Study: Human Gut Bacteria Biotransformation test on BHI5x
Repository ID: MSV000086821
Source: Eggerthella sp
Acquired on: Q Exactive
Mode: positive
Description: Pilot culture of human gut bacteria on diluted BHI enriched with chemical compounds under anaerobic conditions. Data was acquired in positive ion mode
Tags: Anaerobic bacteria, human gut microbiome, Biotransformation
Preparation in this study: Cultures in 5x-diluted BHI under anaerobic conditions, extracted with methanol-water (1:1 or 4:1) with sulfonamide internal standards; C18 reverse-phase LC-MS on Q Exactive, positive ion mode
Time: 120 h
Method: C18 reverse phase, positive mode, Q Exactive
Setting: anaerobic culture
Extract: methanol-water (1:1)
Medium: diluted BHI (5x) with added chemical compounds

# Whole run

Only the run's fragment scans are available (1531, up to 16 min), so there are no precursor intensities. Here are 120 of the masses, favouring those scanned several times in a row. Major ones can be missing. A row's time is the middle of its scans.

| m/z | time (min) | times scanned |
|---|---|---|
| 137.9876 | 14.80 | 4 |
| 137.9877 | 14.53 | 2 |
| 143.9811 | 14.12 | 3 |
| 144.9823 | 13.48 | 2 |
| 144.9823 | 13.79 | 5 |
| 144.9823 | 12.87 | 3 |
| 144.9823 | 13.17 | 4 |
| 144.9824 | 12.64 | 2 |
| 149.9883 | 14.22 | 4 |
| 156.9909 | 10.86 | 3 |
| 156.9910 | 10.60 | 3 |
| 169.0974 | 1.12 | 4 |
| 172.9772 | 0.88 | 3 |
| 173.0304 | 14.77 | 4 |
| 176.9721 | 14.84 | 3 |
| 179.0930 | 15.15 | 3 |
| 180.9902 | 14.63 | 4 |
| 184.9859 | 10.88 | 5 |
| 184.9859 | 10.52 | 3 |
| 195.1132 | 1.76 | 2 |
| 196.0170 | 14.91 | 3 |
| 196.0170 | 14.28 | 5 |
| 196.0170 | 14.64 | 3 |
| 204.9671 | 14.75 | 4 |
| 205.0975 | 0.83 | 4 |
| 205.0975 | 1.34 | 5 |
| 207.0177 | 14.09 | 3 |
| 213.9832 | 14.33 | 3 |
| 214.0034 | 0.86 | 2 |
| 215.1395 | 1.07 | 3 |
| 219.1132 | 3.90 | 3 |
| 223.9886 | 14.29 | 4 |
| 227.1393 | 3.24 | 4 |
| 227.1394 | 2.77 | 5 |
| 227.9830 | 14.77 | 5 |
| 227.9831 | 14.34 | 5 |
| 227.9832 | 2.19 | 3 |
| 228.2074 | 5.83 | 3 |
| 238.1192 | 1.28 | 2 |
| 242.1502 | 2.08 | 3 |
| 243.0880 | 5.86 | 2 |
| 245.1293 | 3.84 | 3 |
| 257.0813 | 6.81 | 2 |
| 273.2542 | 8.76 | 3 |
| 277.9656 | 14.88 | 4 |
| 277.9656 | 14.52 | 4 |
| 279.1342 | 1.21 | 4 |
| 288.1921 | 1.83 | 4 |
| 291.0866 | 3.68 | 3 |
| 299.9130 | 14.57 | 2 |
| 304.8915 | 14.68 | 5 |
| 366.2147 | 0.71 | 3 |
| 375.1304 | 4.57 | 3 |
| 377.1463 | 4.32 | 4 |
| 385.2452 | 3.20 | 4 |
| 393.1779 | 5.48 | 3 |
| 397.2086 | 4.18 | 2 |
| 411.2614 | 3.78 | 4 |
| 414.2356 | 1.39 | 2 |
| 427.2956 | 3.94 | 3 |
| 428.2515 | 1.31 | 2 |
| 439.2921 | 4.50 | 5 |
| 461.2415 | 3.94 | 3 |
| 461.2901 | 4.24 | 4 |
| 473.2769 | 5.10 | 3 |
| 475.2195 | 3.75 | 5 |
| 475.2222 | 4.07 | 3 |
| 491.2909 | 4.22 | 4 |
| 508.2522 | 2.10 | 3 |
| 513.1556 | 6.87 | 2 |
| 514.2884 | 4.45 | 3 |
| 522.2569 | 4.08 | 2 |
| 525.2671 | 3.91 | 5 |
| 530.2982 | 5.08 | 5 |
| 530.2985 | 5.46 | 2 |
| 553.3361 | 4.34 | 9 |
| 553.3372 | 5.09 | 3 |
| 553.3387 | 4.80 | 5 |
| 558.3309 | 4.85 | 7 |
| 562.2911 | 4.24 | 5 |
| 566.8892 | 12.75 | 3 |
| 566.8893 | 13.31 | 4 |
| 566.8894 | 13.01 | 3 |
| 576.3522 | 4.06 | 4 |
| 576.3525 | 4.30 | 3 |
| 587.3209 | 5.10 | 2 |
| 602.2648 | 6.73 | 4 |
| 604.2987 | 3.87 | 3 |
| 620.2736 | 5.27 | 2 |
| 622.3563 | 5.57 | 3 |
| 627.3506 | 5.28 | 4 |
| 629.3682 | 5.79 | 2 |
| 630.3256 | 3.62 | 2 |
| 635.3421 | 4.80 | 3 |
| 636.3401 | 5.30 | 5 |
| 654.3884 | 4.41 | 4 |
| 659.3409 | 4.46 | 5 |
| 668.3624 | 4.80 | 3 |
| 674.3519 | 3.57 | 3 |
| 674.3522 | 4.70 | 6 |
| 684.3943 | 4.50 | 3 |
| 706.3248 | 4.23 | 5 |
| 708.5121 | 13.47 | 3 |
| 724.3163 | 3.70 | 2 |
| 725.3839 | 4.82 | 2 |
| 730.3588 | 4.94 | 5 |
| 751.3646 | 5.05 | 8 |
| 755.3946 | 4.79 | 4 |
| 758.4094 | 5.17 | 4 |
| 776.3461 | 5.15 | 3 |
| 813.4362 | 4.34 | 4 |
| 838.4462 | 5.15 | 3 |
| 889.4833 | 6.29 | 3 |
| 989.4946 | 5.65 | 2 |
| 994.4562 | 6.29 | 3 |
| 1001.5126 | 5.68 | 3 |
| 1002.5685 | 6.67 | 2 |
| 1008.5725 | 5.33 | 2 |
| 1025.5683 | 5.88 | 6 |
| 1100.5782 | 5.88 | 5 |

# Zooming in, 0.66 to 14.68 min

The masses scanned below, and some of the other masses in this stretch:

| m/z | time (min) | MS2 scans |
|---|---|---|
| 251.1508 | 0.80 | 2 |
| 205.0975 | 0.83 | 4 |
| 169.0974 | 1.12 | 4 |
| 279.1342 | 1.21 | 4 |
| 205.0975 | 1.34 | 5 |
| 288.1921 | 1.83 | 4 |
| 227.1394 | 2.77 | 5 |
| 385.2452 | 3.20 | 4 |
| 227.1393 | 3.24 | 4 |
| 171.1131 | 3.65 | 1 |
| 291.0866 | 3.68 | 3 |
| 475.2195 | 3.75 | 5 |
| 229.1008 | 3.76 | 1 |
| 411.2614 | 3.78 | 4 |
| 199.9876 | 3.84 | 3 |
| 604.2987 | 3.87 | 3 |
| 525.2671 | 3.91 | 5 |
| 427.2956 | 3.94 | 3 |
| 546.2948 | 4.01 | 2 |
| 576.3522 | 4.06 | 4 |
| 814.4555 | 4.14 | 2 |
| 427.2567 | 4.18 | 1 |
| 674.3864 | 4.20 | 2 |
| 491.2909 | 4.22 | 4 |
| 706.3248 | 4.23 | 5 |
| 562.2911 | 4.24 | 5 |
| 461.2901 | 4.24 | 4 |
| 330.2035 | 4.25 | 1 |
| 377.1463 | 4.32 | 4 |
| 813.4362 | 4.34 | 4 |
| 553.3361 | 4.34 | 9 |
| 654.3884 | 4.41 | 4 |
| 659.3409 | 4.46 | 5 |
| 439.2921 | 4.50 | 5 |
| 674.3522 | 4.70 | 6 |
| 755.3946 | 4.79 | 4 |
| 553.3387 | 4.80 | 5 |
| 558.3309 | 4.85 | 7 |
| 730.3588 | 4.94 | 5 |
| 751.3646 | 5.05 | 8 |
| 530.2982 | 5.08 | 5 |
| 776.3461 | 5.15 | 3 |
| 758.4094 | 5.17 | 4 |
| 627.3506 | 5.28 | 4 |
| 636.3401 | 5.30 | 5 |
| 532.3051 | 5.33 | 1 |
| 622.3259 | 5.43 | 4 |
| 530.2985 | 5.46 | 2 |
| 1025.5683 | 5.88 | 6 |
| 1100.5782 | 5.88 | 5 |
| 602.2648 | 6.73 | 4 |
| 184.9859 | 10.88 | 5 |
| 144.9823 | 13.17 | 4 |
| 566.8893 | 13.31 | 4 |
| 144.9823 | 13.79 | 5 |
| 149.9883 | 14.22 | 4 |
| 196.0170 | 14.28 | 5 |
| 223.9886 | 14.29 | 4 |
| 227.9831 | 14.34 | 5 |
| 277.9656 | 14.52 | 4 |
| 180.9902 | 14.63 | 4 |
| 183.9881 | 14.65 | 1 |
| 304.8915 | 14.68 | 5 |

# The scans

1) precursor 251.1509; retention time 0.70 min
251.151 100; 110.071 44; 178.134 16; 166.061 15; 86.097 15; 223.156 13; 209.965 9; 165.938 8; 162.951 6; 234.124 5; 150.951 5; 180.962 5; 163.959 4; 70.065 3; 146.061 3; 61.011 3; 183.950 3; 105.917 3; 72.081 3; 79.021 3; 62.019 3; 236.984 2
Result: Likely formula C12H18N4O2 ([M+H]+, ion C12H19N4O2+). Likely class: Carboxylic acids and derivatives.
Possible structures for C12H20N4O3 [M+H-H2O]+ (probability): Histidinyl-Leucine, CC(C)CC(NC(=O)C(N)Cc1c[nH]cn1)C(=O)O 0.10; other 0.90
Peak assignments: m/z 70.065 C4H8N+; m/z 72.081 C4H10N+; m/z 86.097 C5H12N+; m/z 110.071 C5H8N3+; m/z 146.061 C9H8NO+; m/z 166.061 C7H8N3O2+; m/z 178.134 C10H16N3+; m/z 223.156 C11H19N4O+; m/z 234.124 C12H16N3O2+; m/z 251.151 C12H19N4O2+ (precursor)

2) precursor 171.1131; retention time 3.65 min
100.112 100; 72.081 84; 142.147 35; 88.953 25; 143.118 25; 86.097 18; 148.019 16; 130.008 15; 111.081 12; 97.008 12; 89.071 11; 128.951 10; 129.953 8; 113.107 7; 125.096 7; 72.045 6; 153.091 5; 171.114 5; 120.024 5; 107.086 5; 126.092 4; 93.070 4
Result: Likely formula C8H14N2O2 ([M+H]+, ion C8H15N2O2+).
Possible structures for C8H14N2O2 [M+H]+ (probability): 2-methyl-5-propan-2-yl-2,5-dihydropyrazine-3,6-diol, CC1N=C(O)C(C(C)C)N=C1O 0.32; other 0.68
Peak assignments: m/z 72.045 C3H6NO+; m/z 72.081 C4H10N+; m/z 86.097 C5H12N+; m/z 89.071 C3H9N2O+; m/z 100.112 C6H14N+; m/z 111.081 C7H11O+; m/z 113.107 C6H13N2+; m/z 143.118 C7H15N2O+; m/z 171.114 C8H15N2O2+ (precursor)

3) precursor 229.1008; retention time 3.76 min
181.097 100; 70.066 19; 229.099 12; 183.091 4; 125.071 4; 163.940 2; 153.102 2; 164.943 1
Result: [M+H]+ of C10H16N2O2S; a weak lead is cyclo(methionylpropyl), CSCCC1NC(=O)C2CCCN2C1=O or something close to it.
Peak assignments: m/z 70.066 C4H8N+; m/z 181.097 C9H13N2O2+; m/z 229.099 C10H17N2O2S+ (precursor)

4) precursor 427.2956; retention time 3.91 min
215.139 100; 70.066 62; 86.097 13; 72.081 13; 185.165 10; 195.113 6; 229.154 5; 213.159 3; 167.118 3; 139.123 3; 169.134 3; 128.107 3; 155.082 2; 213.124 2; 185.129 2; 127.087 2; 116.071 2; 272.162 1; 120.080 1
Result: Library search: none. Formula candidates: C26H39N2O3+, score 0.74. Top candidate: [M+H]+ of C26H38N2O3. If C26H39N2O3+: fragments: 229.154 C11H21N2O3+, 215.139 C10H19N2O3+, 195.113 C10H15N2O2+, 185.165 C10H21N2O+, 86.097 C5H12N+, 72.081 C4H10N+, 70.066 C4H8N+.

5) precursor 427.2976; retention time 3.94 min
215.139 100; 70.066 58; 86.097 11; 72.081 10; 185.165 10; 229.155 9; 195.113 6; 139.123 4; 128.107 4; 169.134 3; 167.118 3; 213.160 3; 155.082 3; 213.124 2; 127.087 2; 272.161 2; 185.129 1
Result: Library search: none. Formula candidates: C26H39N2O3+, score 0.25. Low-mass fragments fit 86.097 C5H12N+, 72.081 C4H10N+, 70.066 C4H8N+. Often a marker: 70.066 (proline immonium); isomers are possible.

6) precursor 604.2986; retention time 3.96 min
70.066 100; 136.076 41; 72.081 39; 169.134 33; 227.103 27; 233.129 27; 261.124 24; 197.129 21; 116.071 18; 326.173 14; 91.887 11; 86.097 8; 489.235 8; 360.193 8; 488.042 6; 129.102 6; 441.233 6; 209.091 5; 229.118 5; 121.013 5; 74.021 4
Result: [M+H]+ of C29H41N5O9; a weak lead is beta-casochemotide-1, CC(C)C(NC(=O)C1CCCN1C(=O)C(N)Cc1ccc(O)cc1)C(=O)NC(CCC(=O)O)C(=O)N1CCCC1C(=O)O or something close to it. Likely class: Polypeptides.
Peak assignments: m/z 70.066 C4H8N+; m/z 72.081 C4H10N+; m/z 86.097 C5H12N+; m/z 116.071 C5H10NO2+; m/z 121.013 C3H5O5+; m/z 129.102 C6H13N2O+; m/z 136.076 C8H10NO+; m/z 169.134 C9H17N2O+; m/z 197.129 C10H17N2O2+; m/z 227.103 C10H15N2O4+; m/z 229.118 C10H17N2O4+; m/z 233.129 C13H17N2O2+; m/z 261.124 C14H17N2O3+; m/z 360.193 C19H26N3O4+; m/z 489.235 C24H33N4O7+

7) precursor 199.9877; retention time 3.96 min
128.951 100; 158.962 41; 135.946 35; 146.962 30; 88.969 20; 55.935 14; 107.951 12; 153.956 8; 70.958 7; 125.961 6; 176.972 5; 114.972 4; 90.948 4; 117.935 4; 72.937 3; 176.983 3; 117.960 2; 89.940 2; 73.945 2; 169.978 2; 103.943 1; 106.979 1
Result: Likely inorganic or metal-containing ion.

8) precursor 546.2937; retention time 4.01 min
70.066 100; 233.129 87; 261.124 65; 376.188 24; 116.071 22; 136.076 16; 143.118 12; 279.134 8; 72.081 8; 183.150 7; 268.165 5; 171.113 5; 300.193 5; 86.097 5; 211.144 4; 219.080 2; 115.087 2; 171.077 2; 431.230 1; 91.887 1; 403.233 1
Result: [M+H]+ of C27H39N5O7; a weak lead is CC(N)C(=O)NC(C(=O)N1CCCC1C(=O)NC(Cc1ccc(O)cc1)C(=O)N1CCCC1C(=O)O)C(C)C or something close to it. Likely class: Polypeptides.
Peak assignments: m/z 70.066 C4H8N+; m/z 72.081 C4H10N+; m/z 86.097 C5H12N+; m/z 116.071 C5H10NO2+; m/z 136.076 C8H10NO+; m/z 143.118 C7H15N2O+; m/z 171.113 C8H15N2O2+; m/z 183.150 C10H19N2O+; m/z 233.129 C13H17N2O2+; m/z 261.124 C14H17N2O3+; m/z 268.165 C13H22N3O3+; m/z 279.134 C14H19N2O4+; m/z 376.188 C19H26N3O5+

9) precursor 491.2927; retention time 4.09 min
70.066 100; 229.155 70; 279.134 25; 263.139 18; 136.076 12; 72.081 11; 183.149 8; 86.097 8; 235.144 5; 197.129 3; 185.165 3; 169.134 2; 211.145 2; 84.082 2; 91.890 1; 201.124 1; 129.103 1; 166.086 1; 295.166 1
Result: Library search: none. Formula: undetermined. Low-mass fragments fit 136.076 C8H10NO+, 86.097 C5H12N+, 72.081 C4H10N+, 70.066 C4H8N+. Often a marker: 70.066 (proline immonium); isomers are possible.

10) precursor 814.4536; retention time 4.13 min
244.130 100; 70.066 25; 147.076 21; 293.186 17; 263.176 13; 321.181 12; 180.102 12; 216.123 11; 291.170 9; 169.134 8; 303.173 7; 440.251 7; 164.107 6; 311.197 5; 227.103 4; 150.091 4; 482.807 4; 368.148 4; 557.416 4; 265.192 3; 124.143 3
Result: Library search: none. Formula: undetermined. Low-mass fragments fit 169.134 C9H17N2O+, 164.107 C10H14NO+, 147.076 C5H11N2O3+, 70.066 C4H8N+. Often a marker: 70.066 (proline immonium); isomers are possible.

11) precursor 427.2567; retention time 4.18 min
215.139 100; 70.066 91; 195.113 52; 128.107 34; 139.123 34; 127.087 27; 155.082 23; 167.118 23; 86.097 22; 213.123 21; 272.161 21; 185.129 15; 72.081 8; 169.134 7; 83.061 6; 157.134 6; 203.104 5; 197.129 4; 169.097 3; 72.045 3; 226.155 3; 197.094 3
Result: Likely formula C20H34N4O6 ([M+H]+, ion C20H35N4O6+). Likely class: Polypeptides.
Possible structures for C20H34N4O6 [M+H]+ (probability): CC(=O)NC(CC(C)C)C(=O)NCC(=O)N1CCCC1C(=O)NC(C(=O)O)C(C)C (in silico) 0.12; other 0.88
Peak assignments: m/z 70.066 C4H8N+; m/z 72.081 C4H10N+; m/z 83.061 C4H7N2+; m/z 86.097 C5H12N+; m/z 127.087 C6H11N2O+; m/z 128.107 C7H14NO+; m/z 139.123 C8H15N2+; m/z 155.082 C7H11N2O2+; m/z 157.134 C8H17N2O+; m/z 167.118 C9H15N2O+; m/z 169.134 C9H17N2O+; m/z 185.129 C9H17N2O2+; m/z 195.113 C10H15N2O2+; m/z 203.104 C8H15N2O4+; m/z 213.123 C10H17N2O3+; m/z 215.139 C10H19N2O3+; m/z 272.161 C12H22N3O4+

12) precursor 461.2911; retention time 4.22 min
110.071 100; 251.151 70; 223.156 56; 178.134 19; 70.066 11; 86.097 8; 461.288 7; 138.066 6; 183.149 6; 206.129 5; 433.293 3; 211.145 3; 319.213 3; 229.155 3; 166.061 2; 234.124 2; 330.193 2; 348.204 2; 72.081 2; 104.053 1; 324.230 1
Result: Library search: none. Formula: undetermined. Low-mass fragments fit 138.066 C6H8N3O+, 110.071 C5H8N3+, 86.097 C5H12N+, 70.066 C4H8N+. Often a marker: 110.071 (histidine immonium); isomers are possible.

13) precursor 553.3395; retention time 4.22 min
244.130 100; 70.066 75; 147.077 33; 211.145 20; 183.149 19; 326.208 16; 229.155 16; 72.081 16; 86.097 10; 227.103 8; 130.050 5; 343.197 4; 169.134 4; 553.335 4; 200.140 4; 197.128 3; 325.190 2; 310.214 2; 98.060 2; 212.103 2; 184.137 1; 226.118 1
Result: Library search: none. Formula candidates: C31H45N4O5+, score 0.22. Low-mass fragments fit 147.077 C5H11N2O3+, 86.097 C5H12N+, 72.081 C4H10N+, 70.066 C4H8N+. Often a marker: 70.066 (proline immonium); isomers are possible.

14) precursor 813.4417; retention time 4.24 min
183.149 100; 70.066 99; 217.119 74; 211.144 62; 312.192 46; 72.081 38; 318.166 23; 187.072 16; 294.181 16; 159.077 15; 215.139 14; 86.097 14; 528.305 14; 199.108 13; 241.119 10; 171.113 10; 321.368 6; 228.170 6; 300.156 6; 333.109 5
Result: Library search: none. Formula: undetermined. Low-mass fragments fit 171.113 C8H15N2O2+, 159.077 C6H11N2O3+, 86.097 C5H12N+, 72.081 C4H10N+, 70.066 C4H8N+. Often a marker: 70.066 (proline immonium); isomers are possible.

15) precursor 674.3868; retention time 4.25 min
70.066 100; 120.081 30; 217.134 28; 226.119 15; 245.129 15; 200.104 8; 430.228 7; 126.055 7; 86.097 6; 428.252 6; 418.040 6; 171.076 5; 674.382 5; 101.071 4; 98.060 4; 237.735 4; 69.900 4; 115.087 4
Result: Likely formula C33H51N7O8 ([M+H]+, ion C33H52N7O8+). A better scan would help confirm this.
Peak assignments: m/z 70.066 C4H8N+; m/z 86.097 C5H12N+; m/z 98.060 C5H8NO+; m/z 101.071 C4H9N2O+; m/z 120.081 C8H10N+; m/z 126.055 C6H8NO2+; m/z 171.076 C7H11N2O3+; m/z 200.104 C8H14N3O3+; m/z 217.134 C13H17N2O+; m/z 226.119 C10H16N3O3+; m/z 245.129 C14H17N2O2+; m/z 428.252 C19H34N5O6+; m/z 674.382 C33H52N7O8+ (precursor)

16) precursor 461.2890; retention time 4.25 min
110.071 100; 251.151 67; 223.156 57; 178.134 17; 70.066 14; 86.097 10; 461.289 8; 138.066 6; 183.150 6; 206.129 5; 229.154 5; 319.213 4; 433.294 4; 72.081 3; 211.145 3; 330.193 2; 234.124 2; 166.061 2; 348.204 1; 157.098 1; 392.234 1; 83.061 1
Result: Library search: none. Formula: undetermined. Low-mass fragments fit 138.066 C6H8N3O+, 110.071 C5H8N3+, 86.097 C5H12N+, 70.066 C4H8N+. Often a marker: 110.071 (histidine immonium); isomers are possible.

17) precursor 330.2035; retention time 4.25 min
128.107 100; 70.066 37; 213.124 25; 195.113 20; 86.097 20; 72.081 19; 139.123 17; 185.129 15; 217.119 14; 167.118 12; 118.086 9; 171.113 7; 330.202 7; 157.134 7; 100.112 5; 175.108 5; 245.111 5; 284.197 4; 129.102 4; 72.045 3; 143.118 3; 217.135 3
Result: Likely formula C15H27N3O5 ([M+H]+, ion C15H28N3O5+). Likely class: Carboxylic acids and derivatives.
Peak assignments: m/z 70.066 C4H8N+; m/z 72.081 C4H10N+; m/z 86.097 C5H12N+; m/z 100.112 C6H14N+; m/z 118.086 C5H12NO2+; m/z 128.107 C7H14NO+; m/z 139.123 C8H15N2+; m/z 157.134 C8H17N2O+; m/z 167.118 C9H15N2O+; m/z 171.113 C8H15N2O2+; m/z 175.108 C7H15N2O3+; m/z 185.129 C9H17N2O2+; m/z 195.113 C10H15N2O2+; m/z 213.124 C10H17N2O3+; m/z 217.119 C9H17N2O4+; m/z 330.202 C15H28N3O5+ (precursor)

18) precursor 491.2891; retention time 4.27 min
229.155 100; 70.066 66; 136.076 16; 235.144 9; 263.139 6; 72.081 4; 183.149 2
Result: Best ion formula, uncertain: C25H39N4O6+.
Peak assignments: m/z 70.066 C4H8N+; m/z 136.076 C8H10NO+; m/z 229.155 C11H21N2O3+; m/z 235.144 C13H19N2O2+; m/z 263.139 C14H19N2O3+

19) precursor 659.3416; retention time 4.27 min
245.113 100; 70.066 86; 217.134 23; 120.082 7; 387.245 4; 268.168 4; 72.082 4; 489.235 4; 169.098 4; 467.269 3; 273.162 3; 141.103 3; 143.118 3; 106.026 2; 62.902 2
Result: [M+H]+ of C32H46N6O9; a weak lead is CC(NC(=O)C(N)C(C)C)C(=O)N1CCCC1C(=O)NC(Cc1ccccc1)C(=O)N1CCCC1C(=O)NC(CCC(=O)O)C(=O)O or something close to it. Likely class: Carboxylic acids and derivatives.
Peak assignments: m/z 70.066 C4H8N+; m/z 120.082 C8H10N+; m/z 217.134 C13H17N2O+; m/z 245.113 C10H17N2O5+; m/z 387.245 C14H35N4O8+

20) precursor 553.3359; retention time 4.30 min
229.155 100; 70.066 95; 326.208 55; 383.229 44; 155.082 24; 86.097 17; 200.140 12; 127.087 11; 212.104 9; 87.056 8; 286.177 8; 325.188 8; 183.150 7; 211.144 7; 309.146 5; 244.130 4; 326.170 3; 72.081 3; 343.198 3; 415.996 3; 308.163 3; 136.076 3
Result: Likely formula C26H44N6O7 ([M+H]+, ion C26H45N6O7+).
Peak assignments: m/z 70.066 C4H8N+; m/z 86.097 C5H12N+; m/z 87.056 C3H7N2O+; m/z 127.087 C6H11N2O+; m/z 155.082 C7H11N2O2+; m/z 183.150 C10H19N2O+; m/z 200.140 C9H18N3O2+; m/z 211.144 C11H19N2O2+; m/z 212.104 C9H14N3O3+; m/z 229.155 C11H21N2O3+; m/z 286.177 C13H24N3O4+; m/z 309.146 C15H21N2O5+; m/z 325.188 C15H25N4O4+; m/z 326.208 C16H28N3O4+; m/z 383.229 C18H31N4O5+

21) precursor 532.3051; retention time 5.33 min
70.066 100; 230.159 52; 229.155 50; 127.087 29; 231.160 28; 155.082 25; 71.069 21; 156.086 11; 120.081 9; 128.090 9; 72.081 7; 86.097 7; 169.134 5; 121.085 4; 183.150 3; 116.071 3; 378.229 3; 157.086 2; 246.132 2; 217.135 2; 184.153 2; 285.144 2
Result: [M+H]+ of C27H39N5O6; a weak lead is CCC(C)C(NC(=O)C1CCCN1C(=O)C(Cc1ccccc1)NC(=O)C1CCCN1C(=O)CN)C(=O)O or something close to it. The selected precursor is its M+2 isotope peak.

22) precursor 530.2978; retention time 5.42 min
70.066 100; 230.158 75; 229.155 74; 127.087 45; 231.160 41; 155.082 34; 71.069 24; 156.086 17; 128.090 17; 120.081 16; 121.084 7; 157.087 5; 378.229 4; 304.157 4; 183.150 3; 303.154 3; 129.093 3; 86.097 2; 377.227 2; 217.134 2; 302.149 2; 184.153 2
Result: [M+H]+ of C27H39N5O6; a weak lead is CCC(C)C(NC(=O)C1CCCN1C(=O)C(Cc1ccccc1)NC(=O)C1CCCN1C(=O)CN)C(=O)O or something close to it. Likely class: Polypeptides.
Possible structures for C27H39N5O6 [M+H]+ (probability): CCC(C)C(NC(=O)C1CCCN1C(=O)C(Cc1ccccc1)NC(=O)C1CCCN1C(=O)CN)C(=O)O 0.30; CC(C)CC(NC(=O)C1CCCN1C(=O)C(Cc1ccccc1)NC(=O)C1CCCN1C(=O)CN)C(=O)O 0.11; other 0.59
Peak assignments: m/z 70.066 C4H8N+; m/z 120.081 C8H10N+; m/z 127.087 C6H11N2O+; m/z 155.082 C7H11N2O2+; m/z 229.155 C11H21N2O3+; m/z 231.160 C13H19N4+

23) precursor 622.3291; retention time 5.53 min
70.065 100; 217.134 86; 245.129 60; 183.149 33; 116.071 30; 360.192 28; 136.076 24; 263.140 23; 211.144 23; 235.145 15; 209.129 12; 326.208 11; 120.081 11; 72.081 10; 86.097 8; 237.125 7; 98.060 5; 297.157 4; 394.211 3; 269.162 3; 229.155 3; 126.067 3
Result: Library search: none. Formula candidates: C38H44N3O5+, score 0.26. Low-mass fragments fit 136.076 C8H10NO+, 120.081 C8H10N+, 116.071 C5H10NO2+, 98.060 C5H8NO+, 86.097 C5H12N+, 72.081 C4H10N+, 70.065 C4H8N+. Often a marker: 136.076 (tyrosine immonium), 70.065 (proline immonium); isomers are possible.

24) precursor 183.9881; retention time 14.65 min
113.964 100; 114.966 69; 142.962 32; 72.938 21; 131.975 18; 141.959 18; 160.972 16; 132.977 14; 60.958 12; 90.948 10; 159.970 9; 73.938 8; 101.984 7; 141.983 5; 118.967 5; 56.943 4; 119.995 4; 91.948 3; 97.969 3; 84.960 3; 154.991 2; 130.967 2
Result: Likely inorganic or metal-containing ion.

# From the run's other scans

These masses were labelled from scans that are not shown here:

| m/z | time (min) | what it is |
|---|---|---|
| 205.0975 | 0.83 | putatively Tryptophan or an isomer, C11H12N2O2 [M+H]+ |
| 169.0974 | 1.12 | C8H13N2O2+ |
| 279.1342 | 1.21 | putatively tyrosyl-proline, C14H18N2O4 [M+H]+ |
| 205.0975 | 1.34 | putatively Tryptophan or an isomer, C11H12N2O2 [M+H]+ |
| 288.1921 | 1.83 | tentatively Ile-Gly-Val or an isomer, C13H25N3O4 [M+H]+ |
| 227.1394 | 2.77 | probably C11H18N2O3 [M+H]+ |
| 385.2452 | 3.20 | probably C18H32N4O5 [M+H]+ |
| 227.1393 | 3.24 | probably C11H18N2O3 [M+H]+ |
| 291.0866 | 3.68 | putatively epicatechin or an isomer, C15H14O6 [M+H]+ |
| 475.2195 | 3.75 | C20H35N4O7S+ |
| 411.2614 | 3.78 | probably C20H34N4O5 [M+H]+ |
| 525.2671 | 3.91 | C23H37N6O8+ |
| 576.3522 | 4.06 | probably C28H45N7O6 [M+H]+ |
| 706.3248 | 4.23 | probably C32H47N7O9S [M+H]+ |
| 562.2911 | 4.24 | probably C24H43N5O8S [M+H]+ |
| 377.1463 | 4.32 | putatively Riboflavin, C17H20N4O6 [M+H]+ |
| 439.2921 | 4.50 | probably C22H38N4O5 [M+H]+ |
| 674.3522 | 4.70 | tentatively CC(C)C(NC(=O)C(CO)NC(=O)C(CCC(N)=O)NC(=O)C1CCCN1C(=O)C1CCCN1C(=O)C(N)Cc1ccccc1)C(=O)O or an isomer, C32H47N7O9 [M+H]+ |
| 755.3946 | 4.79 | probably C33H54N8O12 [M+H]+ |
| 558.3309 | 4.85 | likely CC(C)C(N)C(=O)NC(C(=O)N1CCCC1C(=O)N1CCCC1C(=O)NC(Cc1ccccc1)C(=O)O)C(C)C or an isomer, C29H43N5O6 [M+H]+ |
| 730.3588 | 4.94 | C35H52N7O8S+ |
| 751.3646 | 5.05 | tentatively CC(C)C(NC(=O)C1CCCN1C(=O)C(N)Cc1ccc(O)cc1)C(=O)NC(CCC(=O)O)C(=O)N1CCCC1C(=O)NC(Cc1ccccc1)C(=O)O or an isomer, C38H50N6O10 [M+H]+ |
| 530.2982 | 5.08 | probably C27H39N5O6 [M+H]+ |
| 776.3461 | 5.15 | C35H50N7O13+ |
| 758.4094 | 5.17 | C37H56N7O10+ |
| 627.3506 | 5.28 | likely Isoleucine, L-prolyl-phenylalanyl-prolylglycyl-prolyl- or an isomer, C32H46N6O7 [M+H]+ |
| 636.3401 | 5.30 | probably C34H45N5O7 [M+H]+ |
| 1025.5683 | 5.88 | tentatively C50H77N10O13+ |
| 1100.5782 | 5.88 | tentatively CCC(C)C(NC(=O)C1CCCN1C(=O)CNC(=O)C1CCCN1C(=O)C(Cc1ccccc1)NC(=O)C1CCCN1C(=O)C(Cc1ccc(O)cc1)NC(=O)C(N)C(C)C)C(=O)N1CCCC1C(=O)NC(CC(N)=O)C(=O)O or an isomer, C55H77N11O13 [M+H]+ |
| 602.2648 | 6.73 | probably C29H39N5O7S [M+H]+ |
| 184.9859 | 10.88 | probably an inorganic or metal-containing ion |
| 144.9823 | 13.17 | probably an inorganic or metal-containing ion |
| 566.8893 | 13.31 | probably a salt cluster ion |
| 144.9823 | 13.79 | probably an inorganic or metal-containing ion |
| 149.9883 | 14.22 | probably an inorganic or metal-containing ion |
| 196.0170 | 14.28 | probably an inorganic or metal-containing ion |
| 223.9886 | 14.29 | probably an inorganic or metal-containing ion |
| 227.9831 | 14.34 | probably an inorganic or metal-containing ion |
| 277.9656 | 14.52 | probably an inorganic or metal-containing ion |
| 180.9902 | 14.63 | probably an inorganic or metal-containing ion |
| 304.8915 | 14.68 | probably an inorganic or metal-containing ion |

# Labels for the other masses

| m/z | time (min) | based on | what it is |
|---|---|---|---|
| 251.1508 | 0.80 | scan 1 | probably C12H18N4O2 [M+H]+ |
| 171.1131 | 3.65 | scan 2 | probably C8H14N2O2 [M+H]+ |
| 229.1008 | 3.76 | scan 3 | tentatively cyclo(methionylpropyl) or an isomer, C10H16N2O2S [M+H]+ |
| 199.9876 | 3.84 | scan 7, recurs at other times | probably an inorganic or metal-containing ion (perhaps background, or a peak's tail) |
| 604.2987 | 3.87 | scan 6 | tentatively beta-casochemotide-1 or an isomer, C29H41N5O9 [M+H]+ |
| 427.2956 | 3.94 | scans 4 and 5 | not assigned |
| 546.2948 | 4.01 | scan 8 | tentatively CC(N)C(=O)NC(C(=O)N1CCCC1C(=O)NC(Cc1ccc(O)cc1)C(=O)N1CCCC1C(=O)O)C(C)C or an isomer, C27H39N5O7 [M+H]+ |
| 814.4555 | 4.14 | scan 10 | not assigned |
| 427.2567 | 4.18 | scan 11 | probably C20H34N4O6 [M+H]+ |
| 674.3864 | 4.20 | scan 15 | probably C33H51N7O8 [M+H]+ |
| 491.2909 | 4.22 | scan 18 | tentatively C25H39N4O6+ |
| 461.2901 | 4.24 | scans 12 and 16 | not assigned |
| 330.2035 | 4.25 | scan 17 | probably C15H27N3O5 [M+H]+ |
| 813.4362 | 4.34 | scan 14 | not assigned |
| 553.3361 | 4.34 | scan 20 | probably C26H44N6O7 [M+H]+ |
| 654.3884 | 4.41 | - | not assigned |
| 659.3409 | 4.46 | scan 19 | tentatively CC(NC(=O)C(N)C(C)C)C(=O)N1CCCC1C(=O)NC(Cc1ccccc1)C(=O)N1CCCC1C(=O)NC(CCC(=O)O)C(=O)O or an isomer, C32H46N6O9 [M+H]+ |
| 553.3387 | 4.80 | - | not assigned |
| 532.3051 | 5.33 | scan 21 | perhaps an isotope peak of C27H40N5O6+ |
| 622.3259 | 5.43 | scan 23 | not assigned |
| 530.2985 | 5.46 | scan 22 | tentatively CCC(C)C(NC(=O)C1CCCN1C(=O)C(Cc1ccccc1)NC(=O)C1CCCN1C(=O)CN)C(=O)O or an isomer, C27H39N5O6 [M+H]+ |
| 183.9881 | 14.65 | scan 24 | probably an inorganic or metal-containing ion |